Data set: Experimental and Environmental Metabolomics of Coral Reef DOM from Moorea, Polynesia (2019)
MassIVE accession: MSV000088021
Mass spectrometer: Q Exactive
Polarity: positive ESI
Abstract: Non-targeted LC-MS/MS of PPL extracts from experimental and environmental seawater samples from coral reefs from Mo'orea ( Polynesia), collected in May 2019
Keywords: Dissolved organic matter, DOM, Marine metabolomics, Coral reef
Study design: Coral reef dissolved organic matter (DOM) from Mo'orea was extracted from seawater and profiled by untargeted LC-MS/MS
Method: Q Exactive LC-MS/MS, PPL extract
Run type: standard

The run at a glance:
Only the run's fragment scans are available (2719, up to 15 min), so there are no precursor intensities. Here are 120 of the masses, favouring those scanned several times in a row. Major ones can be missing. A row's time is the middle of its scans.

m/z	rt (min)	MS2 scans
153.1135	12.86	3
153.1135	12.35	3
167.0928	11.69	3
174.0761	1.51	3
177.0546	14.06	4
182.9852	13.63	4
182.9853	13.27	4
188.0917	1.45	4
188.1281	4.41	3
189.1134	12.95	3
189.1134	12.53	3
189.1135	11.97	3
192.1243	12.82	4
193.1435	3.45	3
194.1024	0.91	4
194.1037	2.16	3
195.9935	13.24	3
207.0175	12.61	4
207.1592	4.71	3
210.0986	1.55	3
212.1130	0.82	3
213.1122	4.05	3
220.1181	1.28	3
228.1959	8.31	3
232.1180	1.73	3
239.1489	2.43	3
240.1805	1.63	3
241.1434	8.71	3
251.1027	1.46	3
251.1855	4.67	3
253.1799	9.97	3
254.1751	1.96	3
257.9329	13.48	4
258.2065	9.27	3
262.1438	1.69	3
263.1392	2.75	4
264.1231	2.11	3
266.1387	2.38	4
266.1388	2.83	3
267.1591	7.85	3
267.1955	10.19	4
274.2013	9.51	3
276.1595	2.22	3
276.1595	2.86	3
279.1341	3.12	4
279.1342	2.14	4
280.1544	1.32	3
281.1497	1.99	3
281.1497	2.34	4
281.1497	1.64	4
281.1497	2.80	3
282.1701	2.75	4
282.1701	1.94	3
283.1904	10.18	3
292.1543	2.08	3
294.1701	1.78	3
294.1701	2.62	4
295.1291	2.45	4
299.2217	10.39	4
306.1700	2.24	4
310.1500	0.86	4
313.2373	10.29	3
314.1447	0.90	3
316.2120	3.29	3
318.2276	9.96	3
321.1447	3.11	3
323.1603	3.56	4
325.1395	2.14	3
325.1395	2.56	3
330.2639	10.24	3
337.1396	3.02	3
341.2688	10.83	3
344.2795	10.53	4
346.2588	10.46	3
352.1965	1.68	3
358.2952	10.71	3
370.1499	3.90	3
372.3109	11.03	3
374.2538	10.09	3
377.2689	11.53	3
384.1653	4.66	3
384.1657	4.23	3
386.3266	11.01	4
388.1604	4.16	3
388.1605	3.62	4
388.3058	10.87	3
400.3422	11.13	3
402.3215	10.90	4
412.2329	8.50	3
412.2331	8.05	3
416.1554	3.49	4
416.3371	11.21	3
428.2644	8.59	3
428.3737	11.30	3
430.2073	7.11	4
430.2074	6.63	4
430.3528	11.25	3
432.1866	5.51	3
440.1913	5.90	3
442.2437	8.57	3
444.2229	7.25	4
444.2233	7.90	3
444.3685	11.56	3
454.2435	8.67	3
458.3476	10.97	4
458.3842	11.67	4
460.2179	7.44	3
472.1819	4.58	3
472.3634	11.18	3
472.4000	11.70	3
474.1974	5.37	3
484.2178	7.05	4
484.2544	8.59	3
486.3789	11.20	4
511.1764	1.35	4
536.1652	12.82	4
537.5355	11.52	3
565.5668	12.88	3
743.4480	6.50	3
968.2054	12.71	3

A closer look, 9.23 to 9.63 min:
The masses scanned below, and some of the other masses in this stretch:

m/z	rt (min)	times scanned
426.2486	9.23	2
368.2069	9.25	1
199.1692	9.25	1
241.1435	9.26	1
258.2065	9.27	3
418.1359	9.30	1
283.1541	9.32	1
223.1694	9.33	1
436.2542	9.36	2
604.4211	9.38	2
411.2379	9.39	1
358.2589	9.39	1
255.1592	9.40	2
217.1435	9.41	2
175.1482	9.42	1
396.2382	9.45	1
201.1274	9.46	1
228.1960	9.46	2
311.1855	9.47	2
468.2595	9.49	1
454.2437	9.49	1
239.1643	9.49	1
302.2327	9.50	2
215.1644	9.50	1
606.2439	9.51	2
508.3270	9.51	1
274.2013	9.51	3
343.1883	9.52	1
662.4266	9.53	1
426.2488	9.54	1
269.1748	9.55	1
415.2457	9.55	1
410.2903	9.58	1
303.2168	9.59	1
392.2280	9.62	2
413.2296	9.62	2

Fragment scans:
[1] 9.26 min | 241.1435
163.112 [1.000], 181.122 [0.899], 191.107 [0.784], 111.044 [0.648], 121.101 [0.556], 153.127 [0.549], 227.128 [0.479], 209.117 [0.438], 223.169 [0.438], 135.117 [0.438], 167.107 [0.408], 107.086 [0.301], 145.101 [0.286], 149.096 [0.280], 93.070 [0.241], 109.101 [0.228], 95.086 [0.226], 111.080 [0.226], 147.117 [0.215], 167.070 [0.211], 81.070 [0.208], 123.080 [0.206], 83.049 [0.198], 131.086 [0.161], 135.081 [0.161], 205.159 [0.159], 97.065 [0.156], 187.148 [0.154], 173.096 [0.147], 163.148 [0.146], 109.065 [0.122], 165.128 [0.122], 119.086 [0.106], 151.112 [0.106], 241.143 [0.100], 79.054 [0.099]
The ion is C13H21O4+.
Annotated peaks: 241.143 precursor; 227.128 C12H19O4+ loss of CH2; 209.117 C12H17O3+ loss of CH4O; 191.107 C12H15O2+; 181.122 C11H17O2+ loss of C2H4O2; 173.096 C12H13O+; 167.107 C10H15O2+ loss of C3H6O2; 167.070 C9H11O3+ loss of C4H10O; 165.128 C11H17O+ loss of C2H4O3; 163.148 C12H19+ loss of CH2O4; 163.112 C11H15O+ loss of C2H6O3; 153.127 C10H17O+ loss of C3H4O3; 151.112 C10H15O+ loss of C3H6O3; 149.096 C10H13O+ loss of C3H8O3; 147.117 C11H15+ loss of C2H6O4; 145.101 C11H13+; 135.117 C10H15+; 135.081 C9H11O+; 131.086 C10H11+; 123.080 C8H11O+; 121.101 C9H13+; 119.086 C9H11+; 111.080 C7H11O+; 111.044 C6H7O2+; 109.101 C8H13+; 109.065 C7H9O+; 107.086 C8H11+; 97.065 C6H9O+; 95.086 C7H11+; 93.070 C7H9+; 83.049 C5H7O+; 81.070 C6H9+; 79.054 C6H7+

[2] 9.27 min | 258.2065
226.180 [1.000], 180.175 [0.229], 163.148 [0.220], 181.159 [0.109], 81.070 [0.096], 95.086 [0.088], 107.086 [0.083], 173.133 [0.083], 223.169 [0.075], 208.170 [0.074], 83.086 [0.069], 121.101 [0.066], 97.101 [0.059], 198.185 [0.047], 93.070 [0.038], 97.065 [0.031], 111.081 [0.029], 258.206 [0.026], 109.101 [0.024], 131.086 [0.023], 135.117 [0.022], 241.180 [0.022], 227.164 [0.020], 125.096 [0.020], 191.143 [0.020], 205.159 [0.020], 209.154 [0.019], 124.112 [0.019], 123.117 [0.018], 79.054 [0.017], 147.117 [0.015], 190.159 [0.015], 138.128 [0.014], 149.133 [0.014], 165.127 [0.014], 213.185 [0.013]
The ion is C14H28NO3+. Class: Fatty Acyls.
Annotated peaks: 258.206 precursor; 226.180 C13H24NO2+ loss of CH4O; 223.169 C14H23O2+ loss of H2O + NH3; 208.170 C13H22NO+; 198.185 C12H24NO+ loss of C2H4O2; 181.159 C12H21O+ loss of C2H7NO2; 180.175 C12H22N+ loss of C2H6O3; 173.133 C13H17+; 163.148 C12H19+; 121.101 C9H13+; 107.086 C8H11+; 97.101 C7H13+; 95.086 C7H11+; 83.086 C6H11+; 81.070 C6H9+

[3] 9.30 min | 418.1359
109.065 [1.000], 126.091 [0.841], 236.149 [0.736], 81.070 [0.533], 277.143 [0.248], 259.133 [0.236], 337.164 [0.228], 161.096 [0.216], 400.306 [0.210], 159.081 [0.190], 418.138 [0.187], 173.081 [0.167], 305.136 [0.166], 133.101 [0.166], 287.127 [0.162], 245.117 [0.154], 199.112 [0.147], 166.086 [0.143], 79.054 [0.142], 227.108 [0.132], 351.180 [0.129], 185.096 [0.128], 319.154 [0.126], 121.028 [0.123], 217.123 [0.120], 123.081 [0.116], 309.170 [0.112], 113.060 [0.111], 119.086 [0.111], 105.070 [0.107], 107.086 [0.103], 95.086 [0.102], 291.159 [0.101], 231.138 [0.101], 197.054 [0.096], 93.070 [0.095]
Small ions: 173.081 C8H13O4+, 133.101 C10H13+, 126.091 C7H12NO+, 123.081 C8H11O+, 119.086 C9H11+, 113.060 C6H9O2+, 109.065 C7H9O+, 107.086 C8H11+, 105.070 C8H9+, 95.086 C7H11+, 93.070 C7H9+, 81.070 C6H9+, 79.054 C6H7+.

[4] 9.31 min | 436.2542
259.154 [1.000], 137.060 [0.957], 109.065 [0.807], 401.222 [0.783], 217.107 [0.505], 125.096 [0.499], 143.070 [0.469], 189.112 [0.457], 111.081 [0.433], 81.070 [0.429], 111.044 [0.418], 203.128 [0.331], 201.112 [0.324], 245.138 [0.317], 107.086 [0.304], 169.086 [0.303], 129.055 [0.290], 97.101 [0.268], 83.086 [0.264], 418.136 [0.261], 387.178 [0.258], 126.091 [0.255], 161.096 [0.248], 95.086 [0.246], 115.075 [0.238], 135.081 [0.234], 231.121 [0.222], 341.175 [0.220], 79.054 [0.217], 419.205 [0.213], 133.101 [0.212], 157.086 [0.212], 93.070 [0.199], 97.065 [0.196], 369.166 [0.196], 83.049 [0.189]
The ion is C20H38NO9+.
Annotated peaks: 259.154 C13H23O5+; 245.138 C12H21O5+; 217.107 C10H17O5+; 203.128 C10H19O4+; 201.112 C10H17O4+; 189.112 C9H17O4+; 169.086 C9H13O3+; 161.096 C11H13O+; 157.086 C8H13O3+; 143.070 C7H11O3+; 137.060 C8H9O2+; 135.081 C9H11O+; 133.101 C10H13+; 129.055 C6H9O3+; 125.096 C8H13O+; 115.075 C6H11O2+; 111.081 C7H11O+; 111.044 C6H7O2+; 109.065 C7H9O+; 107.086 C8H11+; 97.101 C7H13+; 97.065 C6H9O+; 95.086 C7H11+; 93.070 C7H9+; 83.086 C6H11+; 83.049 C5H7O+; 81.070 C6H9+; 79.054 C6H7+

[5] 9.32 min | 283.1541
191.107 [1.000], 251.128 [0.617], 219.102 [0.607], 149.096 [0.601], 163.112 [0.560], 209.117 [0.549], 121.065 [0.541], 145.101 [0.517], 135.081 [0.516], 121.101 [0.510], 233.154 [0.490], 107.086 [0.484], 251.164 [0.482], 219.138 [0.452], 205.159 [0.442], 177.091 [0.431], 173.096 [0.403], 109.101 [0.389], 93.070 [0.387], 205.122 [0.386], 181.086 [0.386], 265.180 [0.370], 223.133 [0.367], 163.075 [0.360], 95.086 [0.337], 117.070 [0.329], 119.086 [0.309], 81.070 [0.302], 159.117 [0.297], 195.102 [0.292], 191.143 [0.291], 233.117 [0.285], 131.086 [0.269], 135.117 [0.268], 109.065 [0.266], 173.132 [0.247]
The ion is C15H23O5+.
Annotated peaks: 251.128 C14H19O4+ loss of CH4O; 233.117 C14H17O3+; 223.133 C13H19O3+ loss of C2H4O2; 219.138 C14H19O2+ loss of CH2O2 + H2O; 219.102 C13H15O3+; 209.117 C12H17O3+ loss of C3H6O2; 205.159 C14H21O+ loss of CH2O4; 205.122 C13H17O2+ loss of C2H6O3; 195.102 C11H15O3+ loss of C4H8O2; 191.143 C13H19O+ loss of C2H4O4; 191.107 C12H15O2+ loss of C3H8O3; 181.086 C10H13O3+; 177.091 C11H13O2+; 173.132 C13H17+; 173.096 C12H13O+; 163.112 C11H15O+; 163.075 C10H11O2+; 159.117 C12H15+; 149.096 C10H13O+; 145.101 C11H13+; 135.117 C10H15+; 135.081 C9H11O+; 131.086 C10H11+; 121.101 C9H13+; 121.065 C8H9O+; 119.086 C9H11+; 117.070 C9H9+; 109.101 C8H13+; 109.065 C7H9O+; 107.086 C8H11+; 95.086 C7H11+; 93.070 C7H9+; 81.070 C6H9+

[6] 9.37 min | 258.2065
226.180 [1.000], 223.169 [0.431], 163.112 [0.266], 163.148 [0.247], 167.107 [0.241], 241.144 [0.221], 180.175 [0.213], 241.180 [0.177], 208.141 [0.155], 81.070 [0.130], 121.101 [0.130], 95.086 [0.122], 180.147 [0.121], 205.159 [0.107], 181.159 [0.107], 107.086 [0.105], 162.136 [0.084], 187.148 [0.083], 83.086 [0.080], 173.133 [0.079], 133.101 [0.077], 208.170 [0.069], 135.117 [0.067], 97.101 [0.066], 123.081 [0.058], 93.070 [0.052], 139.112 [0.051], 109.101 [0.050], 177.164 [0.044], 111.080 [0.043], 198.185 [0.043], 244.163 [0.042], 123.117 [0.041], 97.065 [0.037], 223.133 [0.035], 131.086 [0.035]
The ion is C14H28NO3+.
Annotated peaks: 241.180 C14H25O3+ loss of NH3; 226.180 C13H24NO2+ loss of CH4O; 223.169 C14H23O2+ loss of H2O + NH3; 208.170 C13H22NO+; 205.159 C14H21O+ loss of 2 H2O + NH3; 198.185 C12H24NO+ loss of C2H4O2; 187.148 C14H19+; 181.159 C12H21O+ loss of C2H7NO2; 180.175 C12H22N+ loss of C2H6O3; 177.164 C13H21+; 173.133 C13H17+; 163.148 C12H19+; 163.112 C11H15O+; 139.112 C9H15O+; 135.117 C10H15+; 133.101 C10H13+; 123.117 C9H15+; 123.081 C8H11O+; 121.101 C9H13+; 111.080 C7H11O+; 109.101 C8H13+; 107.086 C8H11+; 97.101 C7H13+; 95.086 C7H11+; 93.070 C7H9+; 83.086 C6H11+; 81.070 C6H9+

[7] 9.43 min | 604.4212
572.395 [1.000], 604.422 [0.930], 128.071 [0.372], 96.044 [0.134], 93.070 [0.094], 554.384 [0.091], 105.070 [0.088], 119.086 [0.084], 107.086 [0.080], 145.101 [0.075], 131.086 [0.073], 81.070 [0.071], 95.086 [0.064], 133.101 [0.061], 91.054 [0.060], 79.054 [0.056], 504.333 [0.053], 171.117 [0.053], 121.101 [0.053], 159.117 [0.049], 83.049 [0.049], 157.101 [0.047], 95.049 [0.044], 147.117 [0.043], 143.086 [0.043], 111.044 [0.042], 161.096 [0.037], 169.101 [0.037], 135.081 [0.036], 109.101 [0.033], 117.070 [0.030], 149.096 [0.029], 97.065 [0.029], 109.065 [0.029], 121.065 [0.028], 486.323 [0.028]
The ion is C35H58NO7+.
Annotated peaks: 604.422 precursor; 572.395 C34H54NO6+ loss of CH4O; 554.384 C34H52NO5+; 504.333 C29H46NO6+; 171.117 C13H15+; 159.117 C12H15+; 157.101 C12H13+; 147.117 C11H15+; 145.101 C11H13+; 143.086 C11H11+; 133.101 C10H13+; 131.086 C10H11+; 128.071 C6H10NO2+; 121.101 C9H13+; 119.086 C9H11+; 111.044 C6H7O2+; 107.086 C8H11+; 105.070 C8H9+; 96.044 C5H6NO+; 95.086 C7H11+; 95.049 C6H7O+; 93.070 C7H9+; 91.054 C7H7+; 83.049 C5H7O+; 81.070 C6H9+; 79.054 C6H7+

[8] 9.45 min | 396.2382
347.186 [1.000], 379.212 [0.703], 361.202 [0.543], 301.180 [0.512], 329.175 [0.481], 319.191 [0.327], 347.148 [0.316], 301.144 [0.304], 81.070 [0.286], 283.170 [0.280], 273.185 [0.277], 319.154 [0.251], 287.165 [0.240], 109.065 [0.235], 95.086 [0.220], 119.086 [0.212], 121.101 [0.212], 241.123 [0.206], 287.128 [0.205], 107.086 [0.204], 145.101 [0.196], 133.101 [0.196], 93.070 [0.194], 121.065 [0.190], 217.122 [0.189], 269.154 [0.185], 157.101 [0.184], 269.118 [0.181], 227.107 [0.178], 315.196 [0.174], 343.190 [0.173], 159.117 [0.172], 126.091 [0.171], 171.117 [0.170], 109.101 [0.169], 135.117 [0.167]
Ion C21H34NO6+, likely [M+NH4]+ of C21H30O6; structure open.
Annotated peaks: 379.212 C21H31O6+ loss of NH3; 361.202 C21H29O5+ loss of H2O + NH3; 347.186 C20H27O5+; 343.190 C21H27O4+ loss of 2 H2O + NH3; 329.175 C20H25O4+; 319.191 C19H27O4+ loss of C2H7NO2; 319.154 C18H23O5+; 315.196 C20H27O3+; 301.180 C19H25O3+; 301.144 C18H21O4+; 287.165 C18H23O3+; 283.170 C19H23O2+; 273.185 C18H25O2+; 269.154 C18H21O2+; 217.122 C14H17O2+; 171.117 C13H15+; 159.117 C12H15+; 157.101 C12H13+; 145.101 C11H13+; 135.117 C10H15+; 133.101 C10H13+; 121.101 C9H13+; 121.065 C8H9O+; 119.086 C9H11+; 109.101 C8H13+; 109.065 C7H9O+; 107.086 C8H11+; 95.086 C7H11+; 93.070 C7H9+; 81.070 C6H9+

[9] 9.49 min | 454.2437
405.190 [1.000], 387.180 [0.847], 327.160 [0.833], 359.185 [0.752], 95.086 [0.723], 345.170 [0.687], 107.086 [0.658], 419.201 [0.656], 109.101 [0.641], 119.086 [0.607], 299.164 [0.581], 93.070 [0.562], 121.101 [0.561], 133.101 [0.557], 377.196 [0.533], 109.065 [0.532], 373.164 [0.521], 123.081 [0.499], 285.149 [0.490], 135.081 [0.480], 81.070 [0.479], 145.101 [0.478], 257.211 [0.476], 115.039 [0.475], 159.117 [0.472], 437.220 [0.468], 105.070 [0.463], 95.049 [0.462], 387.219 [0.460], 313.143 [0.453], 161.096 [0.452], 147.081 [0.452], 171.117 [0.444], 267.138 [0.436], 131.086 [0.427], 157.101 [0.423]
Ion C23H36NO8+, likely [M+NH4]+ of C23H32O8; structure open.
Annotated peaks: 405.190 C22H29O7+; 387.180 C22H27O6+; 377.196 C21H29O6+ loss of C2H7NO2; 373.164 C21H25O6+; 359.185 C21H27O5+; 345.170 C20H25O5+; 327.160 C20H23O4+; 257.211 C15H29O3+; 171.117 C13H15+; 161.096 C11H13O+; 159.117 C12H15+; 157.101 C12H13+; 147.081 C10H11O+; 145.101 C11H13+; 135.081 C9H11O+; 133.101 C10H13+; 131.086 C10H11+; 123.081 C8H11O+; 121.101 C9H13+; 119.086 C9H11+; 115.039 C5H7O3+; 109.101 C8H13+; 109.065 C7H9O+; 107.086 C8H11+; 105.070 C8H9+; 95.086 C7H11+; 95.049 C6H7O+; 93.070 C7H9+; 81.070 C6H9+

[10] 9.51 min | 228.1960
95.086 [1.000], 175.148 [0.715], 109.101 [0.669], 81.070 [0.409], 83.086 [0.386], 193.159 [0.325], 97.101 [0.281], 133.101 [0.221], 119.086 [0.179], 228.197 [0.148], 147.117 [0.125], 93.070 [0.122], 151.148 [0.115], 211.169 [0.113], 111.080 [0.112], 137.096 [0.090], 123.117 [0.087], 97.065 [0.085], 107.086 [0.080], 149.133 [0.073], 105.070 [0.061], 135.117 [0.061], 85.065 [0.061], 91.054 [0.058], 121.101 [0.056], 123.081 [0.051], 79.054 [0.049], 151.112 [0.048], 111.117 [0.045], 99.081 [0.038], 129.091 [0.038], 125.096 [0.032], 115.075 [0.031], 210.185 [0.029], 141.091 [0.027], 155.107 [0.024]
The ion is C13H26NO2+. Class: Fatty Acyls.
Annotated peaks: 228.197 precursor; 211.169 C13H23O2+ loss of NH3; 193.159 C13H21O+ loss of H2O + NH3; 175.148 C13H19+ loss of 2 H2O + NH3; 151.148 C11H19+ loss of C2H7NO2; 151.112 C10H15O+; 149.133 C11H17+; 147.117 C11H15+; 135.117 C10H15+; 133.101 C10H13+; 123.117 C9H15+; 123.081 C8H11O+; 121.101 C9H13+; 119.086 C9H11+; 111.117 C8H15+; 111.080 C7H11O+; 109.101 C8H13+; 107.086 C8H11+; 105.070 C8H9+; 97.101 C7H13+; 97.065 C6H9O+; 95.086 C7H11+; 93.070 C7H9+; 91.054 C7H7+; 85.065 C5H9O+; 83.086 C6H11+; 81.070 C6H9+; 79.054 C6H7+

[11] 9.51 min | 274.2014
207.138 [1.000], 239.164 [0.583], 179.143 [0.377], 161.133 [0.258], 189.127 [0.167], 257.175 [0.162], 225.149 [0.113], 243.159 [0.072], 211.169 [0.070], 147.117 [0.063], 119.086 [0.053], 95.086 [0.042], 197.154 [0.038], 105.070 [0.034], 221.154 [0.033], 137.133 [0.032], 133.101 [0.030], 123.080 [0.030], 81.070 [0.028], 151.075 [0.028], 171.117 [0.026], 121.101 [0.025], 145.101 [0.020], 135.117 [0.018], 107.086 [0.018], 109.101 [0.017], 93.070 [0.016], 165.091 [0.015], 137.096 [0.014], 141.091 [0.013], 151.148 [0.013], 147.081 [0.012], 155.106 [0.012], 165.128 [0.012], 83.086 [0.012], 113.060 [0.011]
The ion is C14H28NO4+.
Annotated peaks: 257.175 C14H25O4+ loss of NH3; 243.159 C13H23O4+ loss of CH5N; 239.164 C14H23O3+ loss of H2O + NH3; 225.149 C13H21O3+; 211.169 C13H23O2+ loss of CH5NO2; 207.138 C13H19O2+; 189.127 C13H17O+; 179.143 C12H19O+; 161.133 C12H17+; 147.117 C11H15+; 119.086 C9H11+; 95.086 C7H11+

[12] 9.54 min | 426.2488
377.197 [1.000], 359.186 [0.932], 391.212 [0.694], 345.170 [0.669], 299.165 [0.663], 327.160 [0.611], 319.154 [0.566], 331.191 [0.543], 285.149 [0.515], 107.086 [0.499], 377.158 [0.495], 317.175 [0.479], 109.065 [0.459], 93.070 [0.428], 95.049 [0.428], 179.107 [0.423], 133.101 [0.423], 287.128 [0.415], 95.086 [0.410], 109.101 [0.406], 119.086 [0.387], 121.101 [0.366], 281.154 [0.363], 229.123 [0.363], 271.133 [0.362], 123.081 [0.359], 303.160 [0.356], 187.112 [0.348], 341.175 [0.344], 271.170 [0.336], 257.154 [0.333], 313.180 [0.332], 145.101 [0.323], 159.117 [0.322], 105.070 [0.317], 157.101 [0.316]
Ion C22H36NO7+, likely [M+NH4]+ of C22H32O7; structure open.
Annotated peaks: 391.212 C22H31O6+ loss of H2O + NH3; 377.197 C21H29O6+; 359.186 C21H27O5+; 345.170 C20H25O5+; 341.175 C21H25O4+; 331.191 C20H27O4+; 327.160 C20H23O4+; 317.175 C19H25O4+; 313.180 C20H25O3+; 299.165 C19H23O3+; 281.154 C19H21O2+; 229.123 C15H17O2+; 187.112 C13H15O+; 179.107 C11H15O2+; 159.117 C12H15+; 157.101 C12H13+; 145.101 C11H13+; 133.101 C10H13+; 123.081 C8H11O+; 121.101 C9H13+; 119.086 C9H11+; 109.101 C8H13+; 109.065 C7H9O+; 107.086 C8H11+; 105.070 C8H9+; 95.086 C7H11+; 95.049 C6H7O+; 93.070 C7H9+

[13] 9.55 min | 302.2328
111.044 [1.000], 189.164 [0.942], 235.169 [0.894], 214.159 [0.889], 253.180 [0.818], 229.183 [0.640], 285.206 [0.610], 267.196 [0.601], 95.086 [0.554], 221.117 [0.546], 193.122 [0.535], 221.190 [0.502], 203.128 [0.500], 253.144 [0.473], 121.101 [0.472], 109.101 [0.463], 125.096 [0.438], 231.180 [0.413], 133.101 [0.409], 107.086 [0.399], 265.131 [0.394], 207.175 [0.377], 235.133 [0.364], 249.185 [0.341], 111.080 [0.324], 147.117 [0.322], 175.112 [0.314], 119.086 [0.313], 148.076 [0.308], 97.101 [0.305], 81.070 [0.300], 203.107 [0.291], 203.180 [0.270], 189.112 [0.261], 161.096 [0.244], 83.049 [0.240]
The ion is C16H32NO4+.
Annotated peaks: 285.206 C16H29O4+ loss of NH3; 267.196 C16H27O3+ loss of H2O + NH3; 253.180 C15H25O3+; 249.185 C16H25O2+ loss of 2 H2O + NH3; 235.169 C15H23O2+; 229.183 C16H23N+•; 221.190 C15H25O+; 214.159 C15H20N+; 207.175 C14H23O+; 203.180 C15H23+; 203.128 C10H19O4+ loss of C6H13N; 189.164 C14H21+; 189.112 C9H17O4+; 161.096 C11H13O+; 147.117 C11H15+; 133.101 C10H13+; 125.096 C8H13O+; 121.101 C9H13+; 119.086 C9H11+; 111.080 C7H11O+; 111.044 C6H7O2+; 109.101 C8H13+; 107.086 C8H11+; 97.101 C7H13+; 95.086 C7H11+; 83.049 C5H7O+; 81.070 C6H9+

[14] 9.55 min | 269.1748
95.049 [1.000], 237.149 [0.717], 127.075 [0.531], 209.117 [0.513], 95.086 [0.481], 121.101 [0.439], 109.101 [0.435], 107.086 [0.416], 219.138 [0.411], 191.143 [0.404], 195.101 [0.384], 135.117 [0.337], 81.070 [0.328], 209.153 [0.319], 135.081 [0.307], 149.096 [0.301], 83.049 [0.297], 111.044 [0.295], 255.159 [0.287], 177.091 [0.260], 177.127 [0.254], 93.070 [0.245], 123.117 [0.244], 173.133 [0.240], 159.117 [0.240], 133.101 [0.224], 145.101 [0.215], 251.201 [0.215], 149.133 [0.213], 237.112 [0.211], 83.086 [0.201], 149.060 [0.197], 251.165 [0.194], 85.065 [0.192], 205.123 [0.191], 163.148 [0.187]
The ion is C15H25O4+.
Annotated peaks: 255.159 C14H23O4+ loss of CH2; 251.165 C15H23O3+ loss of H2O; 237.149 C14H21O3+ loss of CH4O; 219.138 C14H19O2+; 209.153 C13H21O2+ loss of C2H4O2; 209.117 C12H17O3+ loss of C3H8O; 205.123 C13H17O2+; 195.101 C11H15O3+ loss of C4H10O; 191.143 C13H19O+ loss of C2H6O3; 177.127 C12H17O+ loss of C3H8O3; 173.133 C13H17+; 163.148 C12H19+; 159.117 C12H15+; 149.133 C11H17+; 149.096 C10H13O+; 145.101 C11H13+; 135.117 C10H15+; 135.081 C9H11O+; 133.101 C10H13+; 127.075 C7H11O2+; 123.117 C9H15+; 121.101 C9H13+; 111.044 C6H7O2+; 109.101 C8H13+; 107.086 C8H11+; 95.086 C7H11+; 95.049 C6H7O+; 93.070 C7H9+; 85.065 C5H9O+; 83.086 C6H11+; 83.049 C5H7O+; 81.070 C6H9+

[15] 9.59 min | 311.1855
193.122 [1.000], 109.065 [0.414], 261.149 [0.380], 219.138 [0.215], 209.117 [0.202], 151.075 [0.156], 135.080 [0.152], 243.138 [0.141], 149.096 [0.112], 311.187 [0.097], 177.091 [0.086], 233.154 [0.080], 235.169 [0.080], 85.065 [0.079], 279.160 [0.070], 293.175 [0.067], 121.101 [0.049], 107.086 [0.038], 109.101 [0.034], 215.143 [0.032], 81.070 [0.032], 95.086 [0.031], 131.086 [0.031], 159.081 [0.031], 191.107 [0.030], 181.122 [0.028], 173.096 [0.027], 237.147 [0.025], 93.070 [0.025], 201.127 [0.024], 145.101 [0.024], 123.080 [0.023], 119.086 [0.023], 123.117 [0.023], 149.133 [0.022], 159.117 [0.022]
The ion is C17H27O5+.
Annotated peaks: 311.187 precursor; 293.175 C17H25O4+ loss of H2O; 279.160 C16H23O4+ loss of CH4O; 261.149 C16H21O3+; 243.138 C16H19O2+; 235.169 C15H23O2+ loss of C2H4O3; 233.154 C15H21O2+ loss of C2H6O3; 219.138 C14H19O2+ loss of C3H8O3; 209.117 C12H17O3+; 193.122 C12H17O2+; 177.091 C11H13O2+; 151.075 C9H11O2+; 149.096 C10H13O+; 135.080 C9H11O+; 121.101 C9H13+; 109.065 C7H9O+; 85.065 C5H9O+

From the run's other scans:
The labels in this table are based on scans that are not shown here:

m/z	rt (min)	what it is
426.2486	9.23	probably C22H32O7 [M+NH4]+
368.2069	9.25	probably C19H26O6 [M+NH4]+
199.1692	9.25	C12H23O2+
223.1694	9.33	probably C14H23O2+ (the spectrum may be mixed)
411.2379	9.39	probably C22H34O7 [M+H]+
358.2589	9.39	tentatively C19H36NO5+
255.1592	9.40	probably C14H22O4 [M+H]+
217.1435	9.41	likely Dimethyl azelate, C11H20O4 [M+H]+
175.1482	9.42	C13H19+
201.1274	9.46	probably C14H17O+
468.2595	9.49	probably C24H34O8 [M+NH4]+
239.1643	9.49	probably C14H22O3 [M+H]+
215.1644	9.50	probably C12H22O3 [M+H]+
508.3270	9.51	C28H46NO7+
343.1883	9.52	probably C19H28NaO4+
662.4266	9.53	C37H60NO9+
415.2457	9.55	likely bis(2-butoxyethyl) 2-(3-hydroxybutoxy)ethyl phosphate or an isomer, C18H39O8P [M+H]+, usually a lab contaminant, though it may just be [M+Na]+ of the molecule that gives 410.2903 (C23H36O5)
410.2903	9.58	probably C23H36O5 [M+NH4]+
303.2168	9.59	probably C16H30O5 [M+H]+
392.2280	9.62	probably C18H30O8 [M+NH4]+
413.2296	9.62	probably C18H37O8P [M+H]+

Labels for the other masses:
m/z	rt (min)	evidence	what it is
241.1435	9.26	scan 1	C13H21O4+
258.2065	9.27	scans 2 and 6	C14H28NO3+
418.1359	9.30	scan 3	no label
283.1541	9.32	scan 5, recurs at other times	C15H23O5+ (perhaps background, or a peak's tail)
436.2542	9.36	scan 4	C20H38NO9+
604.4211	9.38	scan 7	C35H58NO7+
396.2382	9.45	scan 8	probably C21H30O6 [M+NH4]+
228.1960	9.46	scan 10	C13H26NO2+
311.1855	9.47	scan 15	C17H27O5+
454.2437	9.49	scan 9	probably C23H32O8 [M+NH4]+
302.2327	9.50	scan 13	C16H32NO4+
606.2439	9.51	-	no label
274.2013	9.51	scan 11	C14H28NO4+
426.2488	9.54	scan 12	probably C22H32O7 [M+NH4]+
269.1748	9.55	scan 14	C15H25O4+